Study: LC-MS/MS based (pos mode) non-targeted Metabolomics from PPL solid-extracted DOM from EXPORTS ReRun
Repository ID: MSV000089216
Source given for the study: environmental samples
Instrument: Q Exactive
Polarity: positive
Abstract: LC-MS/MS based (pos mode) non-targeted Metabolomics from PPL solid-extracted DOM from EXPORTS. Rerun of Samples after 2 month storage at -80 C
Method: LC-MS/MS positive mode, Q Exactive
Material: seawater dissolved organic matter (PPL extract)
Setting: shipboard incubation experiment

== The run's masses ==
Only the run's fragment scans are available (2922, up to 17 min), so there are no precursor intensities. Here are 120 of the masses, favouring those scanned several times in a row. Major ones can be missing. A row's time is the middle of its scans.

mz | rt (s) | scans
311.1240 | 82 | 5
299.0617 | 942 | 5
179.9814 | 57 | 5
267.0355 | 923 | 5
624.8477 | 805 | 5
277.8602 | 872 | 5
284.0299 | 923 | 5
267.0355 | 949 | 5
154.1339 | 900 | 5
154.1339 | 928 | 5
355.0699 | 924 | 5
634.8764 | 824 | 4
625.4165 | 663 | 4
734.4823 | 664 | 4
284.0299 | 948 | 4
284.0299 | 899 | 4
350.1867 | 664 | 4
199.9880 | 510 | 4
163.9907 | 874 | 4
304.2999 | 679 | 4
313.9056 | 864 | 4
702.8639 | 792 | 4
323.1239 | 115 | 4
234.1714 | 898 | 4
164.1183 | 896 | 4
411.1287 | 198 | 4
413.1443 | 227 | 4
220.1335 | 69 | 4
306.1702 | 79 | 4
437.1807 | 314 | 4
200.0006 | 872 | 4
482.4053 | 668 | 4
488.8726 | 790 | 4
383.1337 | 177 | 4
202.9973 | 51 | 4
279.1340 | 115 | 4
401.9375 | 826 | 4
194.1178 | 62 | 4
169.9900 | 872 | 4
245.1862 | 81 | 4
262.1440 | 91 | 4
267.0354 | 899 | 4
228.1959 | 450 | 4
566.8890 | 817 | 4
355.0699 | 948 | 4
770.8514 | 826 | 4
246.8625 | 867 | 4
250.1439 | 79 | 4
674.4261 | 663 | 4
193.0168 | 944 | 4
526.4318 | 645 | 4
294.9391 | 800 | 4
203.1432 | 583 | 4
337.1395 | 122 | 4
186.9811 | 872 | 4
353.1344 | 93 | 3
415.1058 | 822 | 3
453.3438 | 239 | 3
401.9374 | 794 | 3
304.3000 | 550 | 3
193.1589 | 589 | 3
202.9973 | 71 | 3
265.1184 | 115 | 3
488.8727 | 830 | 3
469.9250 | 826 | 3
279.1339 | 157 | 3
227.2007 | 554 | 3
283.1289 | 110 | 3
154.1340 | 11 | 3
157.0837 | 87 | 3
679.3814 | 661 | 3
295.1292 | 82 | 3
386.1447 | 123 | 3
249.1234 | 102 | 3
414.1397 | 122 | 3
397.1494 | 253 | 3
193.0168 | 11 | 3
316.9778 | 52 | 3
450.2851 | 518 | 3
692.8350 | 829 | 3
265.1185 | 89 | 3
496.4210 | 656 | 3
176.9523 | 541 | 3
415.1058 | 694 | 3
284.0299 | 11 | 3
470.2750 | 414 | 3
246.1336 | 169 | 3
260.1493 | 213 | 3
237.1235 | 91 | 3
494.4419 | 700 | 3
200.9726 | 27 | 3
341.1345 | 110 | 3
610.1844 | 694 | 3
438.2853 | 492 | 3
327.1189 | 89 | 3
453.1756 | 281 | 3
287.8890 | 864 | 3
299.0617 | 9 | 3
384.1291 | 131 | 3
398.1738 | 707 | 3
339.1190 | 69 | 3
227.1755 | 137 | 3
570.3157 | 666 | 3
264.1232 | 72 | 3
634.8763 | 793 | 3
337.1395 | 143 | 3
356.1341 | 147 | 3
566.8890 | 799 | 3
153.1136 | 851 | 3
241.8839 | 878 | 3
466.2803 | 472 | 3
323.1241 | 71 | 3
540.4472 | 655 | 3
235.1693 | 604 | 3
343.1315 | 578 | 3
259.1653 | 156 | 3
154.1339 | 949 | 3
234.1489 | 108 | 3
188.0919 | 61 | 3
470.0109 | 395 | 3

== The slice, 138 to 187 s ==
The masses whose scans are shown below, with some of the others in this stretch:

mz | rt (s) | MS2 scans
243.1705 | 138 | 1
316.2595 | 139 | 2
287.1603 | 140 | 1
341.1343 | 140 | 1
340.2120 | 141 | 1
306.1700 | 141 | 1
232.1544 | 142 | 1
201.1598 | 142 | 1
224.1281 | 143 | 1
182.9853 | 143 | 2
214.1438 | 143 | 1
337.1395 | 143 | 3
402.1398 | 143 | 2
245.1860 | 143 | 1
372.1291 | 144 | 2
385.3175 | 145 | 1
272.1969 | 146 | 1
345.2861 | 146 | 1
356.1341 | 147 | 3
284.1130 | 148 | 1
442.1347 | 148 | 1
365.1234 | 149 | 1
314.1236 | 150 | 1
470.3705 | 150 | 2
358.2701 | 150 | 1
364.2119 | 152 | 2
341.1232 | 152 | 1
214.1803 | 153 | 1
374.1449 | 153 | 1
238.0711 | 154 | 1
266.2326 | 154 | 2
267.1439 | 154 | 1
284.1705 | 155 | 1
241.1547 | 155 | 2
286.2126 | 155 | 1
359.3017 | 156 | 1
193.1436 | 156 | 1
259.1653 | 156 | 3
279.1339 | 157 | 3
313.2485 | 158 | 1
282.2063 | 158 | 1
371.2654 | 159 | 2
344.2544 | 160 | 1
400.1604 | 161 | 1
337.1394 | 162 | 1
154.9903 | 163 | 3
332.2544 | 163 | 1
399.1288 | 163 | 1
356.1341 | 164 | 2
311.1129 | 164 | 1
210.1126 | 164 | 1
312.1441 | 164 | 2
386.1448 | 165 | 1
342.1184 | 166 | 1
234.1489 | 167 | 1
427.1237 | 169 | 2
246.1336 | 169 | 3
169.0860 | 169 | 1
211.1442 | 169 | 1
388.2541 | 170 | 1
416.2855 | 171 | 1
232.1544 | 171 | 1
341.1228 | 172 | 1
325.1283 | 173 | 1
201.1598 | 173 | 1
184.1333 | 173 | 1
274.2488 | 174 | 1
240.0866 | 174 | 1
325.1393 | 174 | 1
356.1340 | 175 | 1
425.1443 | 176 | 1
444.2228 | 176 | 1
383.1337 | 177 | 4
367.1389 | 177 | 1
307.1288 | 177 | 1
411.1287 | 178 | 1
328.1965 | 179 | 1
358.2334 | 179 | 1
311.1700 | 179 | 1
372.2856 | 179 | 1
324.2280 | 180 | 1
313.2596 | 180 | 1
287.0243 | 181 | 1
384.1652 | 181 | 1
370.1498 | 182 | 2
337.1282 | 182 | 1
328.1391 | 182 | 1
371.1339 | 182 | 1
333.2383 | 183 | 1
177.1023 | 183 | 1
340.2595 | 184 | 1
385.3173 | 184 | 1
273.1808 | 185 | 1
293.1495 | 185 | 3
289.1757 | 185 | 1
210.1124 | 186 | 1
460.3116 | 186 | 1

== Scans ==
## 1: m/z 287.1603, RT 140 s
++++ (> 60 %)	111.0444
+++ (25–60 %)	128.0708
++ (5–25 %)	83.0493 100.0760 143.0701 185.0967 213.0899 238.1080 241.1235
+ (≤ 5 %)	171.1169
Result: Best ion formula, uncertain: C13H23N2O5+.
Peak formulas, by exact mass: 83.0493 C5H7O+; 100.0760 C5H10NO+; 111.0444 C6H7O2+; 128.0708 C6H10NO2+; 143.0701 C7H11O3+; 238.1080 C12H16NO4+

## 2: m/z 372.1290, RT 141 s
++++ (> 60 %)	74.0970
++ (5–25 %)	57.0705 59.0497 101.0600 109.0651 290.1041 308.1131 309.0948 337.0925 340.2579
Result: Best ion formula, uncertain: C16H22NO9+.
Peak formulas, by exact mass: 57.0705 C4H9+; 59.0497 C3H7O+; 74.0970 C4H12N+; 101.0600 C5H9O2+; 109.0651 C7H9O+; 290.1041 C15H16NO5+; 308.1131 C15H18NO6+ (loss of CH2O2 + H2O); 337.0925 C16H17O8+ (loss of H2O + NH3)

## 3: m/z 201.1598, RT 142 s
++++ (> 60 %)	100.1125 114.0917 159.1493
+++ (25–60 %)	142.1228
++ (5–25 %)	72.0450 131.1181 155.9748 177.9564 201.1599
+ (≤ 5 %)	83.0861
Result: [M+H]+ of C10H20N2O2; best candidate, uncertain: N,n'-diacetyl-1,6-diaminohexane, CC(=O)NCCCCCCNC(C)=O.
Peak formulas, by exact mass: 72.0450 C3H6NO+; 83.0861 C6H11+; 100.1125 C6H14N+; 114.0917 C6H12NO+ (loss of C4H9NO); 131.1181 C6H15N2O+ (loss of C4H6O); 142.1228 C8H16NO+ (loss of C2H5NO); 159.1493 C8H19N2O+ (loss of C2H2O); 201.1599 precursor
Candidates for C10H20N2O2 [M+H]+, with the chance of each: N,n'-diacetyl-1,6-diaminohexane, CC(=O)NCCCCCCNC(C)=O (0.58); none of these (0.42)

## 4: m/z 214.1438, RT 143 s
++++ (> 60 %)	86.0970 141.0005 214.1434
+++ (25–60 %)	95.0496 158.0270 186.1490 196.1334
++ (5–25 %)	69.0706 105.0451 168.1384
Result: Composition C11H20NO3+; not identified further.
Peak formulas, by exact mass: 69.0706 C5H9+; 86.0970 C5H12N+; 95.0496 C6H7O+; 168.1384 C10H18NO+ (loss of CH2O2); 186.1490 C10H20NO2+ (loss of CO); 196.1334 C11H18NO2+ (loss of H2O); 214.1434 precursor
Candidates for C11H21NO4 [M+H-H2O]+, with the chance of each: 6-(5-hydroxypentylamino)-6-oxohexanoic acid, O=C(O)CCCCC(=O)NCCCCCO (0.16); none of these (0.84)

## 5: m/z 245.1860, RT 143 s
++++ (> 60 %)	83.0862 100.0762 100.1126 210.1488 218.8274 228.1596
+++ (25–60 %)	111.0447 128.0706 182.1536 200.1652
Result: Composition C12H25N2O3+; not identified further.
Peak formulas, by exact mass: 83.0862 C6H11+; 100.0762 C5H10NO+; 100.1126 C6H14N+; 111.0447 C6H7O2+; 128.0706 C6H10NO2+; 182.1536 C11H20NO+ (loss of CH5NO2); 200.1652 C11H22NO2+ (loss of CH3NO); 210.1488 C12H20NO2+ (loss of H2O + NH3); 228.1596 C12H22NO3+ (loss of NH3)

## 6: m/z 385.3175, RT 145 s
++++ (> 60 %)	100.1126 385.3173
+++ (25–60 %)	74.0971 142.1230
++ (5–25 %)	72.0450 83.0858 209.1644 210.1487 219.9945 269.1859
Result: C20H41N4O3+; most likely C20H40N4O3 as [M+H]+. No structure assigned.
Peak formulas, by exact mass: 72.0450 C3H6NO+; 74.0971 C4H12N+; 83.0858 C6H11+; 100.1126 C6H14N+; 142.1230 C8H16NO+; 210.1487 C12H20NO2+; 269.1859 C14H25N2O3+; 385.3173 precursor

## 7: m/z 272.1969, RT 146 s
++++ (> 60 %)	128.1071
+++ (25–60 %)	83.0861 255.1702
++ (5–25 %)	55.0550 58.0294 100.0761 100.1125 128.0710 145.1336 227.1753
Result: Composition C13H26N3O3+; not identified further.
Peak formulas, by exact mass: 55.0550 C4H7+; 58.0294 C2H4NO+; 83.0861 C6H11+; 100.0761 C5H10NO+; 100.1125 C6H14N+; 128.0710 C6H10NO2+; 128.1071 C7H14NO+; 145.1336 C7H17N2O+; 227.1753 C12H23N2O2+ (loss of CH3NO); 255.1702 C13H23N2O3+ (loss of NH3)

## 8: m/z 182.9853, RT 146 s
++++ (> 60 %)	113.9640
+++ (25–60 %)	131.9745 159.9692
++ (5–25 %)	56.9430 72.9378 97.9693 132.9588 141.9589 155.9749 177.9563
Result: Reads as inorganic or metal-containing ion.

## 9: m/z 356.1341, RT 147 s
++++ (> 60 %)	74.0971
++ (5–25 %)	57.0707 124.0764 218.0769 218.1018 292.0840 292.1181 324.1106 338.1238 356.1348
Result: Composition C16H22NO8+; not identified further.
Peak formulas, by exact mass: 57.0707 C4H9+; 74.0971 C4H12N+; 124.0764 C7H10NO+; 292.1181 C15H18NO5+ (loss of CH2O2 + H2O); 338.1238 C16H20NO7+ (loss of H2O); 356.1348 precursor

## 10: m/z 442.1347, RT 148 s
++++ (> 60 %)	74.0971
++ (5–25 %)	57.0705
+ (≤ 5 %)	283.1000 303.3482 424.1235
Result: Best formula C19H14F3N9O as [M+H]+; not identified further.
Peak formulas, by exact mass: 57.0705 C4H9+

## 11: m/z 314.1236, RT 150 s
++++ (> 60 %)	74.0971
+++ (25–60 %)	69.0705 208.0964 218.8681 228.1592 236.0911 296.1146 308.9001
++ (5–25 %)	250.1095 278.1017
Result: Best ion formula, uncertain: C14H20NO7+.
Peak formulas, by exact mass: 69.0705 C5H9+; 74.0971 C4H12N+; 296.1146 C14H18NO6+ (loss of H2O)

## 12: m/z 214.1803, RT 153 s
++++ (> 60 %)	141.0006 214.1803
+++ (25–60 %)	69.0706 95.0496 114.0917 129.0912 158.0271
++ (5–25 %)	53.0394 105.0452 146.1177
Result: Best ion formula, uncertain: C12H24NO2+. The call may need more than this one scan.
Peak formulas, by exact mass: 53.0394 C4H5+; 69.0706 C5H9+; 95.0496 C6H7O+; 114.0917 C6H12NO+; 129.0912 C7H13O2+ (loss of C5H11N); 146.1177 C7H16NO2+ (loss of C5H8); 214.1803 precursor

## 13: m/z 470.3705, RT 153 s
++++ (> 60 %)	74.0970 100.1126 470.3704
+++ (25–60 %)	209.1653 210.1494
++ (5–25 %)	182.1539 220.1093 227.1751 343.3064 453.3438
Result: C24H48N5O4+; most likely C24H47N5O4 as [M+H]+. No structure assigned.
Peak formulas, by exact mass: 74.0970 C4H12N+; 100.1126 C6H14N+; 182.1539 C11H20NO+; 209.1653 C12H21N2O+; 210.1494 C12H20NO2+; 220.1093 C11H14N3O2+; 453.3438 C24H45N4O4+ (loss of NH3); 470.3704 precursor

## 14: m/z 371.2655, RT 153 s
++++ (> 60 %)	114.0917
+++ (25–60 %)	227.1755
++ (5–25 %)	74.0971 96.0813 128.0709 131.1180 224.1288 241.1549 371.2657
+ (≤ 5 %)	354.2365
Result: C18H35N4O4+; most likely C18H34N4O4 as [M+H]+. No structure assigned.
Peak formulas, by exact mass: 74.0971 C4H12N+; 96.0813 C6H10N+; 114.0917 C6H12NO+; 128.0709 C6H10NO2+; 131.1180 C6H15N2O+; 224.1288 C12H18NO3+; 227.1755 C12H23N2O2+; 241.1549 C12H21N2O3+; 371.2657 precursor
Candidates for C18H34N4O4 [M+H]+, with the chance of each: NC(=O)CCCCCNC(=O)CCCCC(=O)NCCCCCC(N)=O (in silico) (0.07); NC(=O)CCCCCNC(=O)CCCCCNC(=O)CCCCC(N)=O (in silico) (0.04); none of these (0.89)

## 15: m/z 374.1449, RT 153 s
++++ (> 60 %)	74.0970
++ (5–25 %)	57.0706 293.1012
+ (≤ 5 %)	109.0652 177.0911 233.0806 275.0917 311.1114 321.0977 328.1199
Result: Composition C16H24NO9+; not identified further. This ion alone may not settle the call.
Peak formulas, by exact mass: 57.0706 C4H9+; 74.0970 C4H12N+; 109.0652 C7H9O+; 177.0911 C11H13O2+; 233.0806 C13H13O4+; 275.0917 C15H15O5+; 321.0977 C16H17O7+ (loss of 2 H2O + NH3)

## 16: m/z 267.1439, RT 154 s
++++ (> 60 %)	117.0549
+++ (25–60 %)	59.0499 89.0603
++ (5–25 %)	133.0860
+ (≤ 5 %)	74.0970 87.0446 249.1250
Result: C11H23O7+; most likely C11H22O7 as [M+H]+. No structure assigned.
Peak formulas, by exact mass: 59.0499 C3H7O+; 87.0446 C4H7O2+; 89.0603 C4H9O2+; 117.0549 C5H9O3+; 133.0860 C6H13O3+
Candidates for C11H22O7 [M+H]+, with the chance of each: COC(=O)COCCOCCOCCOCCO (0.22); none of these (0.78)

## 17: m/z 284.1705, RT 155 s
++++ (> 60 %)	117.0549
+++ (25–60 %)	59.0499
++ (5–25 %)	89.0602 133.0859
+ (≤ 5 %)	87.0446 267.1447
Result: Comes out with scan 16, and the two masses fit one molecule, C11H22O7, as [M+H]+ there and [M+NH4]+ here. [M+NH4]+ of C11H22O7; best candidate, uncertain: COC(=O)COCCOCCOCCOCCO.
Peak formulas, by exact mass: 59.0499 C3H7O+; 89.0602 C4H9O2+; 117.0549 C5H9O3+; 133.0859 C6H13O3+; 267.1447 C11H23O7+ (loss of NH3)
Candidates for C11H22O7 [M+NH4]+, with the chance of each: COC(=O)COCCOCCOCCOCCO (0.66); none of these (0.34)

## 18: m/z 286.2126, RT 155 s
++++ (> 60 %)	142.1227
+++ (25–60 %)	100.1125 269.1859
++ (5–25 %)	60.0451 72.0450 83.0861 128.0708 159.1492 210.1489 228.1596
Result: Composition C14H28N3O3+; not identified further.
Peak formulas, by exact mass: 60.0451 C2H6NO+; 72.0450 C3H6NO+; 83.0861 C6H11+; 100.1125 C6H14N+; 128.0708 C6H10NO2+; 142.1227 C8H16NO+; 159.1492 C8H19N2O+; 210.1489 C12H20NO2+ (loss of C2H8N2O); 228.1596 C12H22NO3+ (loss of C2H6N2); 269.1859 C14H25N2O3+ (loss of NH3)

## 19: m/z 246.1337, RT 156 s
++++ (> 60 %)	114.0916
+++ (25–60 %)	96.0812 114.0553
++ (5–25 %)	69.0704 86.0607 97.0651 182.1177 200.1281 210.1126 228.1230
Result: C11H20NO5+; most likely C11H19NO5 as [M+H]+. No structure assigned.
Peak formulas, by exact mass: 69.0704 C5H9+; 86.0607 C4H8NO+; 96.0812 C6H10N+; 97.0651 C6H9O+; 114.0553 C5H8NO2+; 114.0916 C6H12NO+; 182.1177 C10H16NO2+ (loss of CH2O2 + H2O); 200.1281 C10H18NO3+ (loss of CH2O2); 210.1126 C11H16NO3+ (loss of 2 H2O); 228.1230 C11H18NO4+ (loss of H2O)
Candidates for C11H19NO5 [M+H]+, with the chance of each: 6-(4-carboxybutanoylamino)hexanoic acid, O=C(O)CCCCCNC(=O)CCCC(=O)O (in silico) (0.19); none of these (0.81)

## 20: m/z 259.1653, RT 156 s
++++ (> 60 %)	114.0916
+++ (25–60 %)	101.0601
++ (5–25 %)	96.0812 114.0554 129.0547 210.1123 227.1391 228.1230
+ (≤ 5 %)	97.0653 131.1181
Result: C12H23N2O4+; most likely C12H22N2O4 as [M+H]+. No structure assigned. Class: Fatty Acyls.
Peak formulas, by exact mass: 96.0812 C6H10N+; 97.0653 C6H9O+; 101.0601 C5H9O2+; 114.0554 C5H8NO2+; 114.0916 C6H12NO+; 129.0547 C6H9O3+; 131.1181 C6H15N2O+; 210.1123 C11H16NO3+; 227.1391 C11H19N2O3+ (loss of CH4O); 228.1230 C11H18NO4+ (loss of CH5N)

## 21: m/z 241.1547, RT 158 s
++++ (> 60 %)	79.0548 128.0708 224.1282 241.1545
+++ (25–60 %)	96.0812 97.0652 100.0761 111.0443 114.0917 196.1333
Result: C12H21N2O3+; most likely C12H20N2O3 as [M+H]+. No structure assigned.
Peak formulas, by exact mass: 79.0548 C6H7+; 96.0812 C6H10N+; 97.0652 C6H9O+; 100.0761 C5H10NO+; 111.0443 C6H7O2+; 114.0917 C6H12NO+; 128.0708 C6H10NO2+; 196.1333 C11H18NO2+ (loss of CH3NO); 224.1282 C12H18NO3+ (loss of NH3); 241.1545 precursor

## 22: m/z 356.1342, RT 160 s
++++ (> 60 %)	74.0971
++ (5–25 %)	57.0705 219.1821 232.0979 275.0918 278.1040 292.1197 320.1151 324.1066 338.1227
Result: Composition C16H22NO8+; not identified further.
Peak formulas, by exact mass: 57.0705 C4H9+; 74.0971 C4H12N+; 232.0979 C13H14NO3+; 275.0918 C15H15O5+; 278.1040 C14H16NO5+ (loss of C2H6O3); 292.1197 C15H18NO5+ (loss of CH2O2 + H2O)

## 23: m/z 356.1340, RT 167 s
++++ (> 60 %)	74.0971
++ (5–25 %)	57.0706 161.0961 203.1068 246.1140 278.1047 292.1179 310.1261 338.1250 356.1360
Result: Composition C16H22NO8+; not identified further.
Peak formulas, by exact mass: 57.0706 C4H9+; 74.0971 C4H12N+; 161.0961 C11H13O+; 203.1068 C13H15O2+; 246.1140 C14H16NO3+; 292.1179 C15H18NO5+ (loss of CH2O2 + H2O); 338.1250 C16H20NO7+ (loss of H2O); 356.1360 precursor

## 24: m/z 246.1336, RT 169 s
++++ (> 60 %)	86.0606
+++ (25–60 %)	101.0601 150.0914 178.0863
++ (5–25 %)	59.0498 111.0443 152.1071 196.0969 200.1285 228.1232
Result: C11H20NO5+; most likely C11H19NO5 as [M+H]+. No structure assigned.
Peak formulas, by exact mass: 59.0498 C3H7O+; 86.0606 C4H8NO+; 101.0601 C5H9O2+; 111.0443 C6H7O2+; 150.0914 C9H12NO+; 152.1071 C9H14NO+ (loss of C2H6O4); 178.0863 C10H12NO2+; 196.0969 C10H14NO3+; 200.1285 C10H18NO3+ (loss of CH2O2); 228.1232 C11H18NO4+ (loss of H2O)
Candidates for C11H19NO5 [M+H]+, with the chance of each: 6-[(4-methoxy-4-oxobutyl)amino]-6-oxohexanoic acid, COC(=O)CCCNC(=O)CCCCC(=O)O (0.17); none of these (0.83)

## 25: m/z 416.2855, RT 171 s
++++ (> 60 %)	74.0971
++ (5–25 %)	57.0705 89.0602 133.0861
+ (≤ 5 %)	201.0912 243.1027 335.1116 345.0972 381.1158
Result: Best ion formula, uncertain: C18H42NO9+.
Peak formulas, by exact mass: 57.0705 C4H9+; 89.0602 C4H9O2+; 133.0861 C6H13O3+

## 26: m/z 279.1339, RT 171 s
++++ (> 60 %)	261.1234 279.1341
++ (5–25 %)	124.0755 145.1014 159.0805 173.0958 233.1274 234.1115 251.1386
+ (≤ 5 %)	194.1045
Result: C14H19N2O4+; most likely C14H18N2O4 as [M+H]+. No structure assigned.
Peak formulas, by exact mass: 124.0755 C7H10NO+; 145.1014 C11H13+; 159.0805 C11H11O+; 173.0958 C12H13O+; 261.1234 C14H17N2O3+ (loss of H2O); 279.1341 precursor

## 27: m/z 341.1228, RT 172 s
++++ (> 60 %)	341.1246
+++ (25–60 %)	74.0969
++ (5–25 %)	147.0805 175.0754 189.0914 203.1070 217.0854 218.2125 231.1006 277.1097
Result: Best ion formula, uncertain: C16H21O8+.
Peak formulas, by exact mass: 147.0805 C10H11O+; 175.0754 C11H11O2+; 189.0914 C12H13O2+; 203.1070 C13H15O2+; 341.1246 precursor

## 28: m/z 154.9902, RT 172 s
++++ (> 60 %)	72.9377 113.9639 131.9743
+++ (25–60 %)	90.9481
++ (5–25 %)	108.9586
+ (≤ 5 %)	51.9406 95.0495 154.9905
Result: Reads as inorganic or metal-containing ion.

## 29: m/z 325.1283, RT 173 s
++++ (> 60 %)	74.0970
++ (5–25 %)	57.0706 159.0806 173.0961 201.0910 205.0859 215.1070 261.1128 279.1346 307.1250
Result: C16H21O7+; most likely C16H20O7 as [M+H]+. No structure assigned. Some main peaks are unassigned, so the spectrum may be mixed.

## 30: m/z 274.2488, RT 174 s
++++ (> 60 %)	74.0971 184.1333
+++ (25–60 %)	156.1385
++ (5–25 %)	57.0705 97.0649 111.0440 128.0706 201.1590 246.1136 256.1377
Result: By mass alone: 156.1385 C9H18NO+, 74.0971 C4H12N+, 57.0705 C4H9+. Candidate ion formulas, none certain: C14H32N3O2+ 0.14. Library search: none.

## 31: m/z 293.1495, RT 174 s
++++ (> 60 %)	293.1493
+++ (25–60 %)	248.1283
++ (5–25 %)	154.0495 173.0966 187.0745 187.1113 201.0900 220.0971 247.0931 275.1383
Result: Best ion formula, uncertain: C15H21N2O4+.
Peak formulas, by exact mass: 154.0495 C7H8NO3+; 173.0966 C12H13O+; 187.1113 C13H15O+; 220.0971 C12H14NO3+ (loss of C3H7NO); 248.1283 C14H18NO3+ (loss of CH3NO); 293.1493 precursor
Candidates for C15H20N2O4 [M+H]+, with the chance of each: Epiderstatin, CC1CC(C)C(O)=NC1=CC(=O)CC1CC(=O)N=C(O)C1 (0.14); Bripiodionen, CC(C)C1OC(=C2C(=O)C(CC(N)=O)N=C2O)C=CC1C (0.08); none of these (0.78)

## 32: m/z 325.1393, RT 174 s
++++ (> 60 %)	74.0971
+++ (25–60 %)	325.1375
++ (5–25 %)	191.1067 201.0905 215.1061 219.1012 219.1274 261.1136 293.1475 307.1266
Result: Best ion formula, uncertain: C15H21N2O6+. This scan alone may not settle the call.
Peak formulas, by exact mass: 74.0971 C4H12N+; 191.1067 C12H15O2+; 325.1375 precursor

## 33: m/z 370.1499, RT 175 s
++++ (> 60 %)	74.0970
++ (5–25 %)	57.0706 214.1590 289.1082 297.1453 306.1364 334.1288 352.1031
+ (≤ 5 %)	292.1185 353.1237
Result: Best ion formula, uncertain: C17H24NO8+. This scan alone may not settle the call.
Peak formulas, by exact mass: 57.0706 C4H9+; 74.0970 C4H12N+; 214.1590 C15H20N+; 289.1082 C16H17O5+; 292.1185 C15H18NO5+ (loss of C2H6O3); 334.1288 C17H20NO6+ (loss of 2 H2O); 353.1237 C17H21O8+ (loss of NH3)

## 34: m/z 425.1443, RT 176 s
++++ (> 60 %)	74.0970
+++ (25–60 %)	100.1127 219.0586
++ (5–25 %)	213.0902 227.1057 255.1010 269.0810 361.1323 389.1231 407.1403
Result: Best ion formula, uncertain: C20H25O10+. This scan alone may not settle the call. Some main peaks are unassigned, so the spectrum may be mixed.

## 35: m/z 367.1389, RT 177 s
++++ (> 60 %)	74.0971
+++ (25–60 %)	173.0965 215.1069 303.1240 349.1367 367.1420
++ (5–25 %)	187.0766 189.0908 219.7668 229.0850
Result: Neutral losses: CH2O2 + H2O to 303.1240, C6H12O6 to 187.0766. By mass alone: 74.0971 C4H12N+. No confident formula. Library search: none.

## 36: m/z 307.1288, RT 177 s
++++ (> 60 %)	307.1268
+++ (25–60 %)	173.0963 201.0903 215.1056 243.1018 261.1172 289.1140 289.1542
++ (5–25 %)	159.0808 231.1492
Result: By mass alone: 173.0963 C12H13O+. No confident formula. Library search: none.

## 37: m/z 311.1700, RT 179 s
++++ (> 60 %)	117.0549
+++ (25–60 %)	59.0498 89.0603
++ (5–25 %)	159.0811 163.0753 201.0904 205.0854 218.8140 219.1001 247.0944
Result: [M+H]+ of C13H26O8; best candidate, uncertain: COC(=O)COCCOCCOCCOCCOCCO. This scan alone may not settle the call.
Peak formulas, by exact mass: 59.0498 C3H7O+; 89.0603 C4H9O2+; 117.0549 C5H9O3+; 159.0811 C11H11O+; 163.0753 C10H11O2+
Candidates for C13H26O8 [M+H]+, with the chance of each: COC(=O)COCCOCCOCCOCCOCCO (0.58); none of these (0.42)

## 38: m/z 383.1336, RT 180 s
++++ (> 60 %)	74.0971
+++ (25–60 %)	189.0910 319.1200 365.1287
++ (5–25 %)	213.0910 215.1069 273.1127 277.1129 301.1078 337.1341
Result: C18H23O9+; most likely C18H22O9 as [M+H]+. No structure assigned.
Peak formulas, by exact mass: 189.0910 C12H13O2+; 213.0910 C14H13O2+; 215.1069 C14H15O2+; 273.1127 C16H17O4+; 301.1078 C17H17O5+

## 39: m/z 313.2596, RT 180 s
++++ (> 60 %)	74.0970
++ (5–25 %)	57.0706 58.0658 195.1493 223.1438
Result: By mass alone: 74.0970 C4H12N+. Candidate ion formulas, none certain: C16H33N4O2+ 0.28. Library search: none.

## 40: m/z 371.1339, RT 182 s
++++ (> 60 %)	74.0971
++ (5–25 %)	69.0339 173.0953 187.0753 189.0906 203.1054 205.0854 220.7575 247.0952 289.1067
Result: Composition C17H23O9+; not identified further. This scan alone may not settle the call.

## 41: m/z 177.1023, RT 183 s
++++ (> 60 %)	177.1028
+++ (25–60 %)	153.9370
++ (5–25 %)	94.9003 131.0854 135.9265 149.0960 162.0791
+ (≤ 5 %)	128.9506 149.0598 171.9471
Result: Best ion formula, uncertain: C10H13N2O+.

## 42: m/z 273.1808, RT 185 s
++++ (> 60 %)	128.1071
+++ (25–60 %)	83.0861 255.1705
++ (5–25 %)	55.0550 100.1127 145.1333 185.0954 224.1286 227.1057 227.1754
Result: C13H25N2O4+; most likely C13H24N2O4 as [M+H]+. No structure assigned.
Peak formulas, by exact mass: 55.0550 C4H7+; 83.0861 C6H11+; 100.1127 C6H14N+; 128.1071 C7H14NO+; 145.1333 C7H17N2O+; 224.1286 C12H18NO3+; 227.1754 C12H23N2O2+ (loss of CH2O2); 255.1705 C13H23N2O3+ (loss of H2O)

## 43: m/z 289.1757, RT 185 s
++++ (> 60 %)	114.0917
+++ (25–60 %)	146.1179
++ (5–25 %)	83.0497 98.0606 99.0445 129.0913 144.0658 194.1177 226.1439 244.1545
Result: C13H25N2O5+; most likely C13H24N2O5 as [M+H]+. No structure assigned.
Peak formulas, by exact mass: 83.0497 C5H7O+; 98.0606 C5H8NO+; 99.0445 C5H7O2+; 114.0917 C6H12NO+; 129.0913 C7H13O2+; 144.0658 C6H10NO3+; 146.1179 C7H16NO2+; 194.1177 C11H16NO2+; 226.1439 C12H20NO3+ (loss of CH5NO2); 244.1545 C12H22NO4+ (loss of CH3NO)

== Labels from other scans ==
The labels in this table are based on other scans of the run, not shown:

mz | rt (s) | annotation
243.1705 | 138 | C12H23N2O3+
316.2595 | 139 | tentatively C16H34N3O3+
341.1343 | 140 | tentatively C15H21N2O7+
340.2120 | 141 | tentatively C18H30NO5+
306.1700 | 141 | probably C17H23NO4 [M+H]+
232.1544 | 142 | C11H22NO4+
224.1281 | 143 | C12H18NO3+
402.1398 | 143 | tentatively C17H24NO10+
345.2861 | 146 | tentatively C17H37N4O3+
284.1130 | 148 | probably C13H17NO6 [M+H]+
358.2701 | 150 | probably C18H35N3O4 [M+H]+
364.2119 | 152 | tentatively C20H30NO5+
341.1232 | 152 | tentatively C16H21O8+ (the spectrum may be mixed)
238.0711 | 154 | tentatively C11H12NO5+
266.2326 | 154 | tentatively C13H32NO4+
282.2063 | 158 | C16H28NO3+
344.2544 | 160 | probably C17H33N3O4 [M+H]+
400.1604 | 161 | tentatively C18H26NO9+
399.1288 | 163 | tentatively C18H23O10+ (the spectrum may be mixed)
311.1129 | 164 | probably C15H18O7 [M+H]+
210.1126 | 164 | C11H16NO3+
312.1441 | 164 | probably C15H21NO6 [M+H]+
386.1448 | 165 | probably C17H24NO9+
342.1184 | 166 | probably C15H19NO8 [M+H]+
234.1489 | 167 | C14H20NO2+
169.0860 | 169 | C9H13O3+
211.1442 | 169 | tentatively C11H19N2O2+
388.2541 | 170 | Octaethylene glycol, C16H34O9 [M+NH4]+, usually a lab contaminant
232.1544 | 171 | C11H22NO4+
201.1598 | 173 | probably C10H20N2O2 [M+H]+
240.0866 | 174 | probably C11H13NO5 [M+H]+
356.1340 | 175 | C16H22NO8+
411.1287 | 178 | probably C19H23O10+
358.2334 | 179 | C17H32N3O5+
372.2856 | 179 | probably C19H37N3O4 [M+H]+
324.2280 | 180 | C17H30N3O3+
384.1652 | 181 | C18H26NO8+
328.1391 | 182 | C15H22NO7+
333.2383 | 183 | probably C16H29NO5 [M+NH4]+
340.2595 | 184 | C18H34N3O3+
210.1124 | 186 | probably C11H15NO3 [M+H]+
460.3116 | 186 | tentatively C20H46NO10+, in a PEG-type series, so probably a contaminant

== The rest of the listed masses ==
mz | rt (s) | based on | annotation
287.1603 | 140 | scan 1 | tentatively C13H23N2O5+
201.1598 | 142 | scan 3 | tentatively N,n'-diacetyl-1,6-diaminohexane, C10H20N2O2 [M+H]+
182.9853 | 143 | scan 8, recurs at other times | probably an inorganic or metal-containing ion (perhaps background, or a peak's tail)
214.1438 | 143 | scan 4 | C11H20NO3+
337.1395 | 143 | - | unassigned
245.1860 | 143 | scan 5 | C12H25N2O3+
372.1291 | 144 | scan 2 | tentatively C16H22NO9+
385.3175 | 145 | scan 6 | probably C20H40N4O3 [M+H]+
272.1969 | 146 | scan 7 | C13H26N3O3+
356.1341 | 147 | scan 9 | C16H22NO8+
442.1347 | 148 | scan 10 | probably C19H14F3N9O [M+H]+
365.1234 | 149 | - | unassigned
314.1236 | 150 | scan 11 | tentatively C14H20NO7+
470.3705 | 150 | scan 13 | probably C24H47N5O4 [M+H]+
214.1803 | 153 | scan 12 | tentatively C12H24NO2+
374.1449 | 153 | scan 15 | probably C16H24NO9+
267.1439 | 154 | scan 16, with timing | probably [M+H]+ of the molecule that gives 284.1705 (tentatively COC(=O)COCCOCCOCCOCCO), usually a lab contaminant
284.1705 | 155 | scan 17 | tentatively COC(=O)COCCOCCOCCOCCO, C11H22O7 [M+NH4]+, usually a lab contaminant
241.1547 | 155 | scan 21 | probably C12H20N2O3 [M+H]+
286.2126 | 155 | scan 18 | C14H28N3O3+
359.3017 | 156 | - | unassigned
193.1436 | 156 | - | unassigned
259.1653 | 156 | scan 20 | probably C12H22N2O4 [M+H]+
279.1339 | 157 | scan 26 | probably C14H18N2O4 [M+H]+
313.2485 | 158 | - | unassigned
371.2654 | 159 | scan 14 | probably C18H34N4O4 [M+H]+
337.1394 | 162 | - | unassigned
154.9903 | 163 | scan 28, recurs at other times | probably an inorganic or metal-containing ion (perhaps background, or a peak's tail)
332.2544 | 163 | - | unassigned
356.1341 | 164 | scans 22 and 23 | C16H22NO8+
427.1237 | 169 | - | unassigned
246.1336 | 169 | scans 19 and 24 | probably C11H19NO5 [M+H]+
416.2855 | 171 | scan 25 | tentatively C18H42NO9+, in a PEG-type series, so probably a contaminant
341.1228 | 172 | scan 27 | tentatively C16H21O8+
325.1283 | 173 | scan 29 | probably C16H20O7 [M+H]+ (the spectrum may be mixed)
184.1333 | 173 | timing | probably [M+H-NH3]+ of the molecule that gives 201.1598 (C10H20N2O2)
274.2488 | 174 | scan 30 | unassigned
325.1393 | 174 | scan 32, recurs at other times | tentatively C15H21N2O6+ (perhaps background, or a peak's tail)
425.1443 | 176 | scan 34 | tentatively C20H25O10+ (the spectrum may be mixed)
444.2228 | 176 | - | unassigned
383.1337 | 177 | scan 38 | probably C18H22O9 [M+H]+
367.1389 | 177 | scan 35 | unassigned
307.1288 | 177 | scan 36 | unassigned
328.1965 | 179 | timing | probably [M+NH4]+ of the molecule that gives 311.1700 (tentatively COC(=O)COCCOCCOCCOCCOCCO), usually a lab contaminant
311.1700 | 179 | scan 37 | tentatively COC(=O)COCCOCCOCCOCCOCCO, C13H26O8 [M+H]+, usually a lab contaminant
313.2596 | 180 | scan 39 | unassigned
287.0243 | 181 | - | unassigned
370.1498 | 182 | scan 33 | tentatively C17H24NO8+
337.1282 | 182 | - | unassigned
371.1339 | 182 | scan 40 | probably C17H23O9+
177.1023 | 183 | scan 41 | tentatively C10H13N2O+
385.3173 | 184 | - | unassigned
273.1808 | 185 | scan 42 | probably C13H24N2O4 [M+H]+
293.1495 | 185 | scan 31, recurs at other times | tentatively C15H21N2O4+ (perhaps background, or a peak's tail)
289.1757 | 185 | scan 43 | probably C13H24N2O5 [M+H]+

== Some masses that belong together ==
- At 155 s, 2 masses probably come from one molecule, tentatively COC(=O)COCCOCCOCCOCCO (C11H22O7), usually a lab contaminant: 284.1705 [M+NH4]+ and 267.1439 [M+H]+.
- At 173 s, 2 masses probably come from one molecule, C10H20N2O2: 201.1598 [M+H]+ and 184.1333 [M+H-NH3]+.
- At 179 s, 2 masses probably come from one molecule, tentatively COC(=O)COCCOCCOCCOCCOCCO (C13H26O8), usually a lab contaminant: 311.1700 [M+H]+ and 328.1965 [M+NH4]+.